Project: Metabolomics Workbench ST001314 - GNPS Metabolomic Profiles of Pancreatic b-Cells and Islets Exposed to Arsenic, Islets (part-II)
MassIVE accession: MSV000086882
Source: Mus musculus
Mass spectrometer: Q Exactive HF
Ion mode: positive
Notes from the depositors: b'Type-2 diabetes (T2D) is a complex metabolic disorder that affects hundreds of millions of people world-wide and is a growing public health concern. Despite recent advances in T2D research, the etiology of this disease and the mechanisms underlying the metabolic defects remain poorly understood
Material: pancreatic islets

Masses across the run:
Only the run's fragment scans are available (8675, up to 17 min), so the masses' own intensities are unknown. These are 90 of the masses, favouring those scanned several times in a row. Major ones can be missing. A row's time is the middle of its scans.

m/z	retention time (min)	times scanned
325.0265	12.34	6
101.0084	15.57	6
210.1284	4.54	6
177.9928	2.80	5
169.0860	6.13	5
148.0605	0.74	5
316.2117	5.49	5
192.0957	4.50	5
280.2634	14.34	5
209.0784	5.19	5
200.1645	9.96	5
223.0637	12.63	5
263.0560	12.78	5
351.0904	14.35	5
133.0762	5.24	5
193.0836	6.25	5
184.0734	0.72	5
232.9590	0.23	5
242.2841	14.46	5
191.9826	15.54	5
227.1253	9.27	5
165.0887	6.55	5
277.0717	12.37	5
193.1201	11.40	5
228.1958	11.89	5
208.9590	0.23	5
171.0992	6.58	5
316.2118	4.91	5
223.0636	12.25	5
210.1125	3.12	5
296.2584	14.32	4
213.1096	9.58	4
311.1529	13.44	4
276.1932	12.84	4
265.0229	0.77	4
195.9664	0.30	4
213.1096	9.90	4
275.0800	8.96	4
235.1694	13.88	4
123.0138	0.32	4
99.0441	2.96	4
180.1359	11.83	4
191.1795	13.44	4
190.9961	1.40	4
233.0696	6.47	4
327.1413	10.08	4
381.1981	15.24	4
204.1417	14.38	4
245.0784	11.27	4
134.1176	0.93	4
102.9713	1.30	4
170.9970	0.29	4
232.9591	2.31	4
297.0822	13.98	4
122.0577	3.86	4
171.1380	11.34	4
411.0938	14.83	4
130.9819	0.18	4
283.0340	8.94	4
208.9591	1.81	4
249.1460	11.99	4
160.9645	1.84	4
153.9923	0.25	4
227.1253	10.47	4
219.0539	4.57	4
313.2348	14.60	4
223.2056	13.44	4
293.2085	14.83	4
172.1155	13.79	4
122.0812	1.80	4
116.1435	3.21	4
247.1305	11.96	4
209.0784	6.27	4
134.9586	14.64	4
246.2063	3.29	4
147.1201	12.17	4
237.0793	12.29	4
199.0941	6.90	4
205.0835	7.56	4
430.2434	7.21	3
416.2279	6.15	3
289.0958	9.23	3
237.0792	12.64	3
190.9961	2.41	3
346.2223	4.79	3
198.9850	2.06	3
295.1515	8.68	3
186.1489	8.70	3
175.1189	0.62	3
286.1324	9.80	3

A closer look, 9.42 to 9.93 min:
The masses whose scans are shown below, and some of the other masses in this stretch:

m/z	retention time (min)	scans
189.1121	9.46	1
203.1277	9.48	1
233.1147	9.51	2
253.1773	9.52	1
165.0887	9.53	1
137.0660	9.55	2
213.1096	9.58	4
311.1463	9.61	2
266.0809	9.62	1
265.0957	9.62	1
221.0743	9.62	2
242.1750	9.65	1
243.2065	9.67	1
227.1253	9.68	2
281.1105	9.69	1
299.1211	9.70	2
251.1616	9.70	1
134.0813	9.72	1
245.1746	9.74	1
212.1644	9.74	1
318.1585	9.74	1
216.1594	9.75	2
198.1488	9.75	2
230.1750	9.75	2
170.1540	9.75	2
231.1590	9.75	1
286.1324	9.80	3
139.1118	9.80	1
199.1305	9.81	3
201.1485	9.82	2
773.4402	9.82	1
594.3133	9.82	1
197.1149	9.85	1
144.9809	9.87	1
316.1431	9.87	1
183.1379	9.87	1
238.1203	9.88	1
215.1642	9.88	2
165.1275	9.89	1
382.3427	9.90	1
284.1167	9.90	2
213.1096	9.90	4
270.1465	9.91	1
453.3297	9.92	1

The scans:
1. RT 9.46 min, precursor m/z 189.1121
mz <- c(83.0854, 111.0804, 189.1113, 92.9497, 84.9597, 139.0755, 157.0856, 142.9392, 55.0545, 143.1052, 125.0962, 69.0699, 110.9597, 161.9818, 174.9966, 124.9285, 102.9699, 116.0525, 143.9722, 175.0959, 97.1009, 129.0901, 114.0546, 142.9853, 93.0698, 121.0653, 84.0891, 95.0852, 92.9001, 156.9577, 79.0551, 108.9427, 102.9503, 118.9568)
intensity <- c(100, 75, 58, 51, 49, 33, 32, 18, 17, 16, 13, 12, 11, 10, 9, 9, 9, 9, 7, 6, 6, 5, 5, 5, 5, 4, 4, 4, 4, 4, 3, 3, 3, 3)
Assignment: Ion formula C9H17O4+; adduct and structure open. Possibly formed in the source.
Fragment ions: m/z 55.0545 C4H7+ | m/z 69.0699 C5H9+ | m/z 83.0854 C6H11+ | m/z 93.0698 C7H9+ | m/z 97.1009 C7H13+ (loss of C2H4O4) | m/z 111.0804 C7H11O+ (loss of C2H6O3) | m/z 121.0653 C8H9O+ | m/z 125.0962 C8H13O+ (loss of CH2O2 + H2O) | m/z 129.0901 C7H13O2+ (loss of C2H4O2) | m/z 139.0755 C8H11O2+ | m/z 157.0856 C8H13O3+ (loss of CH4O) | m/z 175.0959 C8H15O4+ (loss of CH2) | m/z 189.1113 C9H17O4+ precursor

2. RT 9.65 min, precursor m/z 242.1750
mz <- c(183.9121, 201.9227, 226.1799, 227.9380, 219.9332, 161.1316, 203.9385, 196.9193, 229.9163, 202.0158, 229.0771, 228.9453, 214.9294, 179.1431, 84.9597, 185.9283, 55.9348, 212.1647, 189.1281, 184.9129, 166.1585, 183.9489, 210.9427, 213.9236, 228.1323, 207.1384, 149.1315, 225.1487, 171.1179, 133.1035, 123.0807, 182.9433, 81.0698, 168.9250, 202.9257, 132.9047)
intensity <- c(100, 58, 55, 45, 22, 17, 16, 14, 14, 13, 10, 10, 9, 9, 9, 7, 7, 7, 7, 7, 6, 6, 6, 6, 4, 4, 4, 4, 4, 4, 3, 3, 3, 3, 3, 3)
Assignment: Likely formula C13H20O3 ([M+NH4]+, ion C13H24NO3+). Much of the strong signal is not assigned to this ion.

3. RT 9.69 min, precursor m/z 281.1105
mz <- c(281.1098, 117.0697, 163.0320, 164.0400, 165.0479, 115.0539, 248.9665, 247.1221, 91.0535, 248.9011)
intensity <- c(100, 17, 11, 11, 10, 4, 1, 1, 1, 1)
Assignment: Ion formula C17H17N2S+; adduct and structure open.
Fragment ions: m/z 115.0539 C9H7+ | m/z 117.0697 C9H9+ | m/z 163.0320 C8H7N2S+ | m/z 164.0400 C8H8N2S+• | m/z 165.0479 C8H9N2S+ | m/z 247.1221 C17H15N2+ (loss of H2S) | m/z 281.1098 C17H17N2S+ precursor

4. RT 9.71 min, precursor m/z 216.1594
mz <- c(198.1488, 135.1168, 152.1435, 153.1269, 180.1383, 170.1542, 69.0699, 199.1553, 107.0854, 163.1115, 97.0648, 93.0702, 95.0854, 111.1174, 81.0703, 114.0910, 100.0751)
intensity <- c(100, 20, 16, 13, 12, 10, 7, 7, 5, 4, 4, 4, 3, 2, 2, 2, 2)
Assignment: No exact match. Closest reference: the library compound, CCCC(C)CC(CN)CC(=O)O ([M+H]+ 188.1645), shifted by +27.9949 (+CO). Likely C11H21NO3, observed as [M+H]+. The formula is firmer than the structure.
Fragment ions: m/z 69.0699 C5H9+ | m/z 81.0703 C6H9+ | m/z 93.0702 C7H9+ | m/z 95.0854 C7H11+ | m/z 97.0648 C6H9O+ | m/z 100.0751 C5H10NO+ | m/z 107.0854 C8H11+ | m/z 111.1174 C8H15+ | m/z 135.1168 C10H15+ | m/z 152.1435 C10H18N+ (loss of CH2O2 + H2O) | m/z 153.1269 C10H17O+ (loss of CH5NO2) | m/z 163.1115 C11H15O+ (loss of 2 H2O + NH3) | m/z 170.1542 C10H20NO+ (loss of CH2O2) | m/z 180.1383 C11H18NO+ (loss of 2 H2O) | m/z 198.1488 C11H20NO2+ (loss of H2O)

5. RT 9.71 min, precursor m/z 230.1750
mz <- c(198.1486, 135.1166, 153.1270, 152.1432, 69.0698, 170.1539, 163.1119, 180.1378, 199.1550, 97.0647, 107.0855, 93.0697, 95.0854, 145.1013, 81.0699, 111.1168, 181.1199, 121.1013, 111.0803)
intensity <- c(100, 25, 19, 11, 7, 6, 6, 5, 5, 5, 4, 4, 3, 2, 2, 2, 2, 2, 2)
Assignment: Likely formula C12H23NO3 ([M+H]+, ion C12H24NO3+). Class: Fatty Acyls.
Fragment ions: m/z 69.0698 C5H9+ | m/z 97.0647 C6H9O+ | m/z 107.0855 C8H11+ | m/z 135.1166 C10H15+ | m/z 152.1432 C10H18N+ (loss of C2H6O3) | m/z 153.1270 C10H17O+ (loss of C2H7NO2) | m/z 163.1119 C11H15O+ | m/z 170.1539 C10H20NO+ (loss of C2H4O2) | m/z 180.1378 C11H18NO+ | m/z 198.1486 C11H20NO2+ (loss of CH4O)

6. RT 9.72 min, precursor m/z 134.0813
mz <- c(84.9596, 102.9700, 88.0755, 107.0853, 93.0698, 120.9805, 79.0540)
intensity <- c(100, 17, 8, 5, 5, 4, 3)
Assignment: Best ion formula, uncertain: C5H12NO3+. This spectrum alone may not be enough to confirm it. Much of the strong signal is not assigned to this ion.

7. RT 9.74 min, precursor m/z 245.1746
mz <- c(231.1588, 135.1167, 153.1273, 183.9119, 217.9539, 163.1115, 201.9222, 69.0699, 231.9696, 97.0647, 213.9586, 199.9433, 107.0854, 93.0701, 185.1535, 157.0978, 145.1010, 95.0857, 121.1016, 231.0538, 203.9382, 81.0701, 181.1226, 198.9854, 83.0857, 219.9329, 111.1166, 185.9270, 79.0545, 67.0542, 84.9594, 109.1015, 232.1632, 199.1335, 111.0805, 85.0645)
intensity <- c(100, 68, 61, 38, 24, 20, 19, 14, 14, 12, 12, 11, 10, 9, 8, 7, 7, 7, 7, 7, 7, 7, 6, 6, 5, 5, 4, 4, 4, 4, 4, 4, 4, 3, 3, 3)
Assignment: Likely formula C13H24O4 ([M+H]+, ion C13H25O4+). Class: Fatty Acyls.
Chance of each structure for C13H24O4 [M+H]+: Dimethyl undecanedioate, COC(=O)CCCCCCCCCC(=O)OC, p=14% | 12-methoxy-12-oxododecanoic acid, COC(=O)CCCCCCCCCCC(=O)O, p=4% | something else, p=82%
Fragment ions: m/z 67.0542 C5H7+ | m/z 69.0699 C5H9+ | m/z 79.0545 C6H7+ | m/z 81.0701 C6H9+ | m/z 83.0857 C6H11+ | m/z 93.0701 C7H9+ | m/z 95.0857 C7H11+ | m/z 97.0647 C6H9O+ | m/z 107.0854 C8H11+ | m/z 111.1166 C8H15+ | m/z 121.1016 C9H13+ | m/z 135.1167 C10H15+ | m/z 145.1010 C11H13+ | m/z 153.1273 C10H17O+ (loss of C3H8O3) | m/z 163.1115 C11H15O+ | m/z 181.1226 C11H17O2+ | m/z 185.1535 C11H21O2+ (loss of C2H4O2) | m/z 231.1588 C12H23O4+ (loss of CH2)

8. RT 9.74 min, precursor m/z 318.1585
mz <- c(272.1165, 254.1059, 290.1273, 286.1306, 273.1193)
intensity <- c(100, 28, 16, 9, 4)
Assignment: Neutral losses: C2H4 to 290.1273, C2H6O to 272.1165. No formula scored well. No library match.

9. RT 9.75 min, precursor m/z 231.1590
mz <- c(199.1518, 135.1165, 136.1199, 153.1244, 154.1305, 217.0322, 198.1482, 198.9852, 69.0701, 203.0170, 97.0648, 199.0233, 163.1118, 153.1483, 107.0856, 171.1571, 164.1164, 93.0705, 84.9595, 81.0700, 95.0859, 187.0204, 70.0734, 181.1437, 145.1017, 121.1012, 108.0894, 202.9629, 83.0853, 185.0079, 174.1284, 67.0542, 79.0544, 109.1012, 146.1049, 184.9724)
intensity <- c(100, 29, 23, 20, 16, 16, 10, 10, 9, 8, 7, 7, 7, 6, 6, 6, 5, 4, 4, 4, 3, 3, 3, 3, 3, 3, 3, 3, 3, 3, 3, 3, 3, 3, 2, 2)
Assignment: Best ion formula, uncertain: C12H23O4+. This spectrum alone may not be enough to confirm it. Much of the strong signal is not assigned to this ion.

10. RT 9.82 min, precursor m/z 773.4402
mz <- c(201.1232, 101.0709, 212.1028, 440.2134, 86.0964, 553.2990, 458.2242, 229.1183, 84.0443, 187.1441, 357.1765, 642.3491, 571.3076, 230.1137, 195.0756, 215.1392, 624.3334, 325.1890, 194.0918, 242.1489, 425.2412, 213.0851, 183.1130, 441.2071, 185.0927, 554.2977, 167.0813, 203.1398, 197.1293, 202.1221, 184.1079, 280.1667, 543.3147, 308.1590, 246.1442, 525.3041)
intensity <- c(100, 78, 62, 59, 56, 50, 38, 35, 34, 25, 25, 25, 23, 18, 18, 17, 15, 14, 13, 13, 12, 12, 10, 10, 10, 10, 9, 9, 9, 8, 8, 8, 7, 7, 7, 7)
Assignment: Likely formula C34H60N8O12 ([M+H]+, ion C34H61N8O12+).
Fragment ions: m/z 84.0443 C4H6NO+ | m/z 86.0964 C5H12N+ | m/z 101.0709 C4H9N2O+ | m/z 167.0813 C8H11N2O2+ | m/z 183.1130 C9H15N2O2+ | m/z 184.1079 C8H14N3O2+ | m/z 185.0927 C8H13N2O3+ | m/z 187.1441 C9H19N2O2+ | m/z 194.0918 C9H12N3O2+ | m/z 195.0756 C9H11N2O3+ | m/z 197.1293 C10H17N2O2+ | m/z 201.1232 C9H17N2O3+ | m/z 202.1221 C13H16NO+ | m/z 203.1398 C9H19N2O3+ | m/z 212.1028 C9H14N3O3+ | m/z 215.1392 C10H19N2O3+ | m/z 229.1183 C10H17N2O4+ | m/z 230.1137 C9H16N3O4+ | m/z 242.1489 C11H20N3O3+ | m/z 246.1442 C10H20N3O4+ | m/z 325.1890 C16H21N8+ | m/z 357.1765 C15H25N4O6+ | m/z 425.2412 C21H29N8O2+ | m/z 441.2071 C17H33N2O11+ | m/z 571.3076 C25H43N6O9+ | m/z 624.3334 C28H46N7O9+

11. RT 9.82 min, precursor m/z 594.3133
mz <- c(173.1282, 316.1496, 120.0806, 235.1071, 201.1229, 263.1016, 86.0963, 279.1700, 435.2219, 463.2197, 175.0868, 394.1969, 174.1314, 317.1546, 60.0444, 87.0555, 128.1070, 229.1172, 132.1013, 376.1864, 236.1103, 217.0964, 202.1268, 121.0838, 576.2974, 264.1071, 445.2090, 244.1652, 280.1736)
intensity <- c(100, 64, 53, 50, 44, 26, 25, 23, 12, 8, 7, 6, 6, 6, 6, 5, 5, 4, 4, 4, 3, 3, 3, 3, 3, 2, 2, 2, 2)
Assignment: Likely formula C28H43N5O9 ([M+H]+, ion C28H44N5O9+).
Fragment ions: m/z 60.0444 C2H6NO+ | m/z 86.0963 C5H12N+ | m/z 87.0555 C3H7N2O+ | m/z 120.0806 C8H10N+ | m/z 128.1070 C7H14NO+ | m/z 173.1282 C8H17N2O2+ | m/z 175.0868 C10H11N2O+ | m/z 201.1229 C9H17N2O3+ | m/z 229.1172 C10H17N2O4+ | m/z 235.1071 C12H15N2O3+ | m/z 263.1016 C13H15N2O4+ | m/z 279.1700 C15H23N2O3+ | m/z 316.1496 C13H22N3O6+ | m/z 394.1969 C19H28N3O6+ | m/z 435.2219 C18H33N3O9+•

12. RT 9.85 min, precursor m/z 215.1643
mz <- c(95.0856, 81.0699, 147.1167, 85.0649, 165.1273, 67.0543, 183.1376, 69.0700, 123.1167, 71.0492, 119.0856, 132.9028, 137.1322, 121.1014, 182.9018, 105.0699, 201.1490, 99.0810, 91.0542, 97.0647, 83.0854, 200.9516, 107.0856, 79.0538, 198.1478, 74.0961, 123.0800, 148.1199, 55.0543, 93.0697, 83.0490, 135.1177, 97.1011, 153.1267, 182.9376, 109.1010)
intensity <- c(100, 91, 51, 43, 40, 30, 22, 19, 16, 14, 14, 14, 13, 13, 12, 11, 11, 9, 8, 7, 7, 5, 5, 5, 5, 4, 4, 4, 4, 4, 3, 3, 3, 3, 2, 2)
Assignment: Likely formula C12H22O3 ([M+H]+, ion C12H23O3+).
Fragment ions: m/z 67.0543 C5H7+ | m/z 69.0700 C5H9+ | m/z 71.0492 C4H7O+ | m/z 79.0538 C6H7+ | m/z 81.0699 C6H9+ | m/z 83.0854 C6H11+ | m/z 85.0649 C5H9O+ | m/z 91.0542 C7H7+ | m/z 95.0856 C7H11+ | m/z 97.0647 C6H9O+ | m/z 99.0810 C6H11O+ | m/z 105.0699 C8H9+ | m/z 107.0856 C8H11+ | m/z 119.0856 C9H11+ | m/z 121.1014 C9H13+ | m/z 123.1167 C9H15+ (loss of C3H8O3) | m/z 137.1322 C10H17+ (loss of C2H6O3) | m/z 147.1167 C11H15+ | m/z 165.1273 C11H17O+ | m/z 183.1376 C11H19O2+ (loss of CH4O) | m/z 201.1490 C11H21O3+ (loss of CH2)

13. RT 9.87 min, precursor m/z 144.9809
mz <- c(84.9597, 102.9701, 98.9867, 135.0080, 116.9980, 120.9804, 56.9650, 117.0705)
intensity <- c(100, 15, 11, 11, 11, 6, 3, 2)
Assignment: Reads as inorganic or metal-containing ion.

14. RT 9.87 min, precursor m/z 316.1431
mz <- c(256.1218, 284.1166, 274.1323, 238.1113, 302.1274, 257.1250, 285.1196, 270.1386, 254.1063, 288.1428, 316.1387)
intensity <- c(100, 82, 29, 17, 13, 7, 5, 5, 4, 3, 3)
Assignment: Reads as metal adduct ion.

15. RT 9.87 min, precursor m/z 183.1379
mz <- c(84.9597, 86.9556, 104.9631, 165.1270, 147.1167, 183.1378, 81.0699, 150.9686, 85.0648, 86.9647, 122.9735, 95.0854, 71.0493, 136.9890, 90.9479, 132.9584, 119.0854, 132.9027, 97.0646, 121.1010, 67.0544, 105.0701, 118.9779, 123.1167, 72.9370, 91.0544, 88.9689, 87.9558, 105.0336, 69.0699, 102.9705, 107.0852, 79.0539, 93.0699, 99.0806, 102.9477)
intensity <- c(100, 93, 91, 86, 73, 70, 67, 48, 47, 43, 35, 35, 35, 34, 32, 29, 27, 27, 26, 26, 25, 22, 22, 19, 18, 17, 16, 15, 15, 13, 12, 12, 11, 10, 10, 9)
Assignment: Likely formula C11H18O2 ([M+H]+, ion C11H19O2+).

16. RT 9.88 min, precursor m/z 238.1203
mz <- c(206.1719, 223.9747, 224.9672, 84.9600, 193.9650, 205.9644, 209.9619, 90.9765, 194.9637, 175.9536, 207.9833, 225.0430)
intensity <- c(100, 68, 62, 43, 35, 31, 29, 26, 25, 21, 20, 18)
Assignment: Ion formula C11H21KNO2+; adduct and structure open. Another ion of the same compound would help confirm this. Much of the strong signal is not assigned to this ion.

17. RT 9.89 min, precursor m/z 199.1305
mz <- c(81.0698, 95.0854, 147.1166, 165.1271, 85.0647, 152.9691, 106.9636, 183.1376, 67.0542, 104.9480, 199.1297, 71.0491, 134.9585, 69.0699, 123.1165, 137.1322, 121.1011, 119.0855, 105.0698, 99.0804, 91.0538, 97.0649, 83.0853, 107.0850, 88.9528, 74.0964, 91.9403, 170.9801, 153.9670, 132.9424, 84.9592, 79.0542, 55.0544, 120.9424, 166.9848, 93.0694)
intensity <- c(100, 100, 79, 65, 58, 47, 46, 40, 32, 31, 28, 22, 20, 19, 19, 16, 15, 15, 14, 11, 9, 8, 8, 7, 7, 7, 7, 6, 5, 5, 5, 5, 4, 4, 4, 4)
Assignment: Reads as inorganic or metal-containing ion. A better scan would help confirm this.

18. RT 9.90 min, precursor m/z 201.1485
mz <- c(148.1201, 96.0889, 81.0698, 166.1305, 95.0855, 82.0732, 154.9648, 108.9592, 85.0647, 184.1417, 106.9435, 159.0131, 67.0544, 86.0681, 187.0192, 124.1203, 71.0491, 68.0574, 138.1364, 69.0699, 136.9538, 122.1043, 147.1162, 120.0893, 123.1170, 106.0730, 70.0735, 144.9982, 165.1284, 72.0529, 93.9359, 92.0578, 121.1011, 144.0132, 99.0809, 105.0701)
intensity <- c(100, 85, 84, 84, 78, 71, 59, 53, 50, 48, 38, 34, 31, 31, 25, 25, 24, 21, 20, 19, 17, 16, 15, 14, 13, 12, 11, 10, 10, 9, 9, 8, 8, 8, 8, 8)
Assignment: Best ion formula, uncertain: C11H21O3+. Much of the strong signal is not assigned to this ion.

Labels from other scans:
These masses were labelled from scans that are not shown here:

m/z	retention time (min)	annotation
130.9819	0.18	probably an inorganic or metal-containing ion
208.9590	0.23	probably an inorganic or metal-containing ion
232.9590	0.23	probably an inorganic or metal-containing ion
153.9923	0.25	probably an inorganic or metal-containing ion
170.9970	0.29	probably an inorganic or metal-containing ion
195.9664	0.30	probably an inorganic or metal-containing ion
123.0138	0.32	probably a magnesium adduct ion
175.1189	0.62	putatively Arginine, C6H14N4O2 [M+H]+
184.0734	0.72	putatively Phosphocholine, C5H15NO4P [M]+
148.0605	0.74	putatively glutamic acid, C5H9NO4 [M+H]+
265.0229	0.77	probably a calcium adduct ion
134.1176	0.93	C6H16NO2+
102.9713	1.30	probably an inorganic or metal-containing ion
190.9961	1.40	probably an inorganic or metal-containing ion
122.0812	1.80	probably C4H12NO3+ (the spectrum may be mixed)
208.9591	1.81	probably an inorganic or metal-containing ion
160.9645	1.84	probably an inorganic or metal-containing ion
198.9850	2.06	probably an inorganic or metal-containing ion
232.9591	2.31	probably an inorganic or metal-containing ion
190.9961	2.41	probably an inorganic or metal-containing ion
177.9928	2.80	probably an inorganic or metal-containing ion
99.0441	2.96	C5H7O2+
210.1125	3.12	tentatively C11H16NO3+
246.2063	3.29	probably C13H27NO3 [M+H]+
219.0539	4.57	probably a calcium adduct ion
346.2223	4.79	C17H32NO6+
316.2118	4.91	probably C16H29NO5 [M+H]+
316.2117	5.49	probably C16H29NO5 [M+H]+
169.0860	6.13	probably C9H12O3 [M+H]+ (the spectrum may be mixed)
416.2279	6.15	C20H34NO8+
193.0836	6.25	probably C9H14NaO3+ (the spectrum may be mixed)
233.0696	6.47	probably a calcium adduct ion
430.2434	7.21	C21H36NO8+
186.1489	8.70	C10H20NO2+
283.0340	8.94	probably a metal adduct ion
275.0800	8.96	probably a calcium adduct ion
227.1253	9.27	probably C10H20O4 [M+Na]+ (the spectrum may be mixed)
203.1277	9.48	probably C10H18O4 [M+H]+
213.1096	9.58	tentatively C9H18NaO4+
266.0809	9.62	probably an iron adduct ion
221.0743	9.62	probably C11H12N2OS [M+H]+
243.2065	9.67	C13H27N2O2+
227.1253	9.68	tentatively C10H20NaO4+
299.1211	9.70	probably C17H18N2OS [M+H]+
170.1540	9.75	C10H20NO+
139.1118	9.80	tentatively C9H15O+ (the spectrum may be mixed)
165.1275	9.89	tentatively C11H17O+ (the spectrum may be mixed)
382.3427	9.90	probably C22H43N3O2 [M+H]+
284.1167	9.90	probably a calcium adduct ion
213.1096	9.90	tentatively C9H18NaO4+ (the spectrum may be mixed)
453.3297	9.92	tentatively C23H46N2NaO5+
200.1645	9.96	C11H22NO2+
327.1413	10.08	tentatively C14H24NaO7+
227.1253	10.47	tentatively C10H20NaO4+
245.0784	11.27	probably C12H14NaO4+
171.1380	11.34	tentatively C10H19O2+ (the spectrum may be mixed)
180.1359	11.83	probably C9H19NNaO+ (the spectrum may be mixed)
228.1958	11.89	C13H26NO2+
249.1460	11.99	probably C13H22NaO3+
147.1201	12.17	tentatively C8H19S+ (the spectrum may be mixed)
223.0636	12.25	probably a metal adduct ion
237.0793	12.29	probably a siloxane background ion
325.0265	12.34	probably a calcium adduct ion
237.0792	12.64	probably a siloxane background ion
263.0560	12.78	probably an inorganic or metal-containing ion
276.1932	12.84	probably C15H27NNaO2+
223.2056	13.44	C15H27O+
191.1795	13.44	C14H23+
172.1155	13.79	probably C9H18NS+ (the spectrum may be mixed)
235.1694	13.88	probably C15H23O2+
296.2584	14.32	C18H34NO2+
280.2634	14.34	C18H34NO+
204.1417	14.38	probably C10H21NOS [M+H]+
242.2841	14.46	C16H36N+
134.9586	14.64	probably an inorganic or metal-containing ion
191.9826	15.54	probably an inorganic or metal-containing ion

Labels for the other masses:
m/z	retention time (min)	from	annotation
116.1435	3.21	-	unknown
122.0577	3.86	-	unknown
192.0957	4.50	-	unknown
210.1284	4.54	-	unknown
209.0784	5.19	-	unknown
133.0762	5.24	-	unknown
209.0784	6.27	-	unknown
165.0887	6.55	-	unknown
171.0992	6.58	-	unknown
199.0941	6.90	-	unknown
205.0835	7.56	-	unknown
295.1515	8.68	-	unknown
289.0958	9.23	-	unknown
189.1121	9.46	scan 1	C9H17O4+
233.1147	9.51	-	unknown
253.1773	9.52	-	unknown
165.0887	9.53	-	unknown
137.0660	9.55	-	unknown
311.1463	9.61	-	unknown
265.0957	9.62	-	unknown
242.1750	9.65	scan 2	probably C13H20O3 [M+NH4]+ (the spectrum may be mixed)
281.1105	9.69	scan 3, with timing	probably [M+H-H2O]+ of the molecule that gives 299.1211 (C17H18N2OS)
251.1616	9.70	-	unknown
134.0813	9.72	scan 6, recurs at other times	tentatively C5H12NO3+ (the spectrum may be mixed) (perhaps background, or a peak's tail)
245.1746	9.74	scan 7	probably C13H24O4 [M+H]+
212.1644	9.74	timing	probably [M+H-H2O]+ of the molecule that gives 230.1750 (C12H23NO3)
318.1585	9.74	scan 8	unknown
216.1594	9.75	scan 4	probably C11H21NO3 [M+H]+
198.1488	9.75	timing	probably [M+H-H2O]+ of the molecule that gives 216.1594 (C11H21NO3)
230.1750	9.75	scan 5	probably C12H23NO3 [M+H]+
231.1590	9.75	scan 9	tentatively C12H23O4+ (the spectrum may be mixed)
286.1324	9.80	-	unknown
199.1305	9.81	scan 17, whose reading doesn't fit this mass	unknown
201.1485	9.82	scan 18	tentatively C11H21O3+ (the spectrum may be mixed)
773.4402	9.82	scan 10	probably C34H60N8O12 [M+H]+
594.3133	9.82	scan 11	probably C28H43N5O9 [M+H]+
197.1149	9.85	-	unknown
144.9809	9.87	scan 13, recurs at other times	probably an inorganic or metal-containing ion (perhaps background, or a peak's tail)
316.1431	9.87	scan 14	probably a metal adduct ion
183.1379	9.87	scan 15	probably C11H18O2 [M+H]+
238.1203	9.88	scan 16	probably C11H21KNO2+ (the spectrum may be mixed)
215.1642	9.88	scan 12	probably C12H22O3 [M+H]+
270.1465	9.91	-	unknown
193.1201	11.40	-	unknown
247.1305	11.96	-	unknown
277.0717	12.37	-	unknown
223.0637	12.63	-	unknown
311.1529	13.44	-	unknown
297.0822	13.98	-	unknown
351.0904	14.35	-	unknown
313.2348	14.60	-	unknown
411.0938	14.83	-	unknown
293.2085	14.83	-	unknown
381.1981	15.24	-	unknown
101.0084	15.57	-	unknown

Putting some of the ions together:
- At 9.70 min, 2 masses probably come from one molecule, C17H18N2OS: 299.1211 [M+H]+ and 281.1105 [M+H-H2O]+.
- At 9.75 min, 2 masses probably come from one molecule, C11H21NO3: 216.1594 [M+H]+ and 198.1488 [M+H-H2O]+.
- At 9.75 min, 2 masses probably come from one molecule, C12H23NO3: 230.1750 [M+H]+ and 212.1644 [M+H-H2O]+.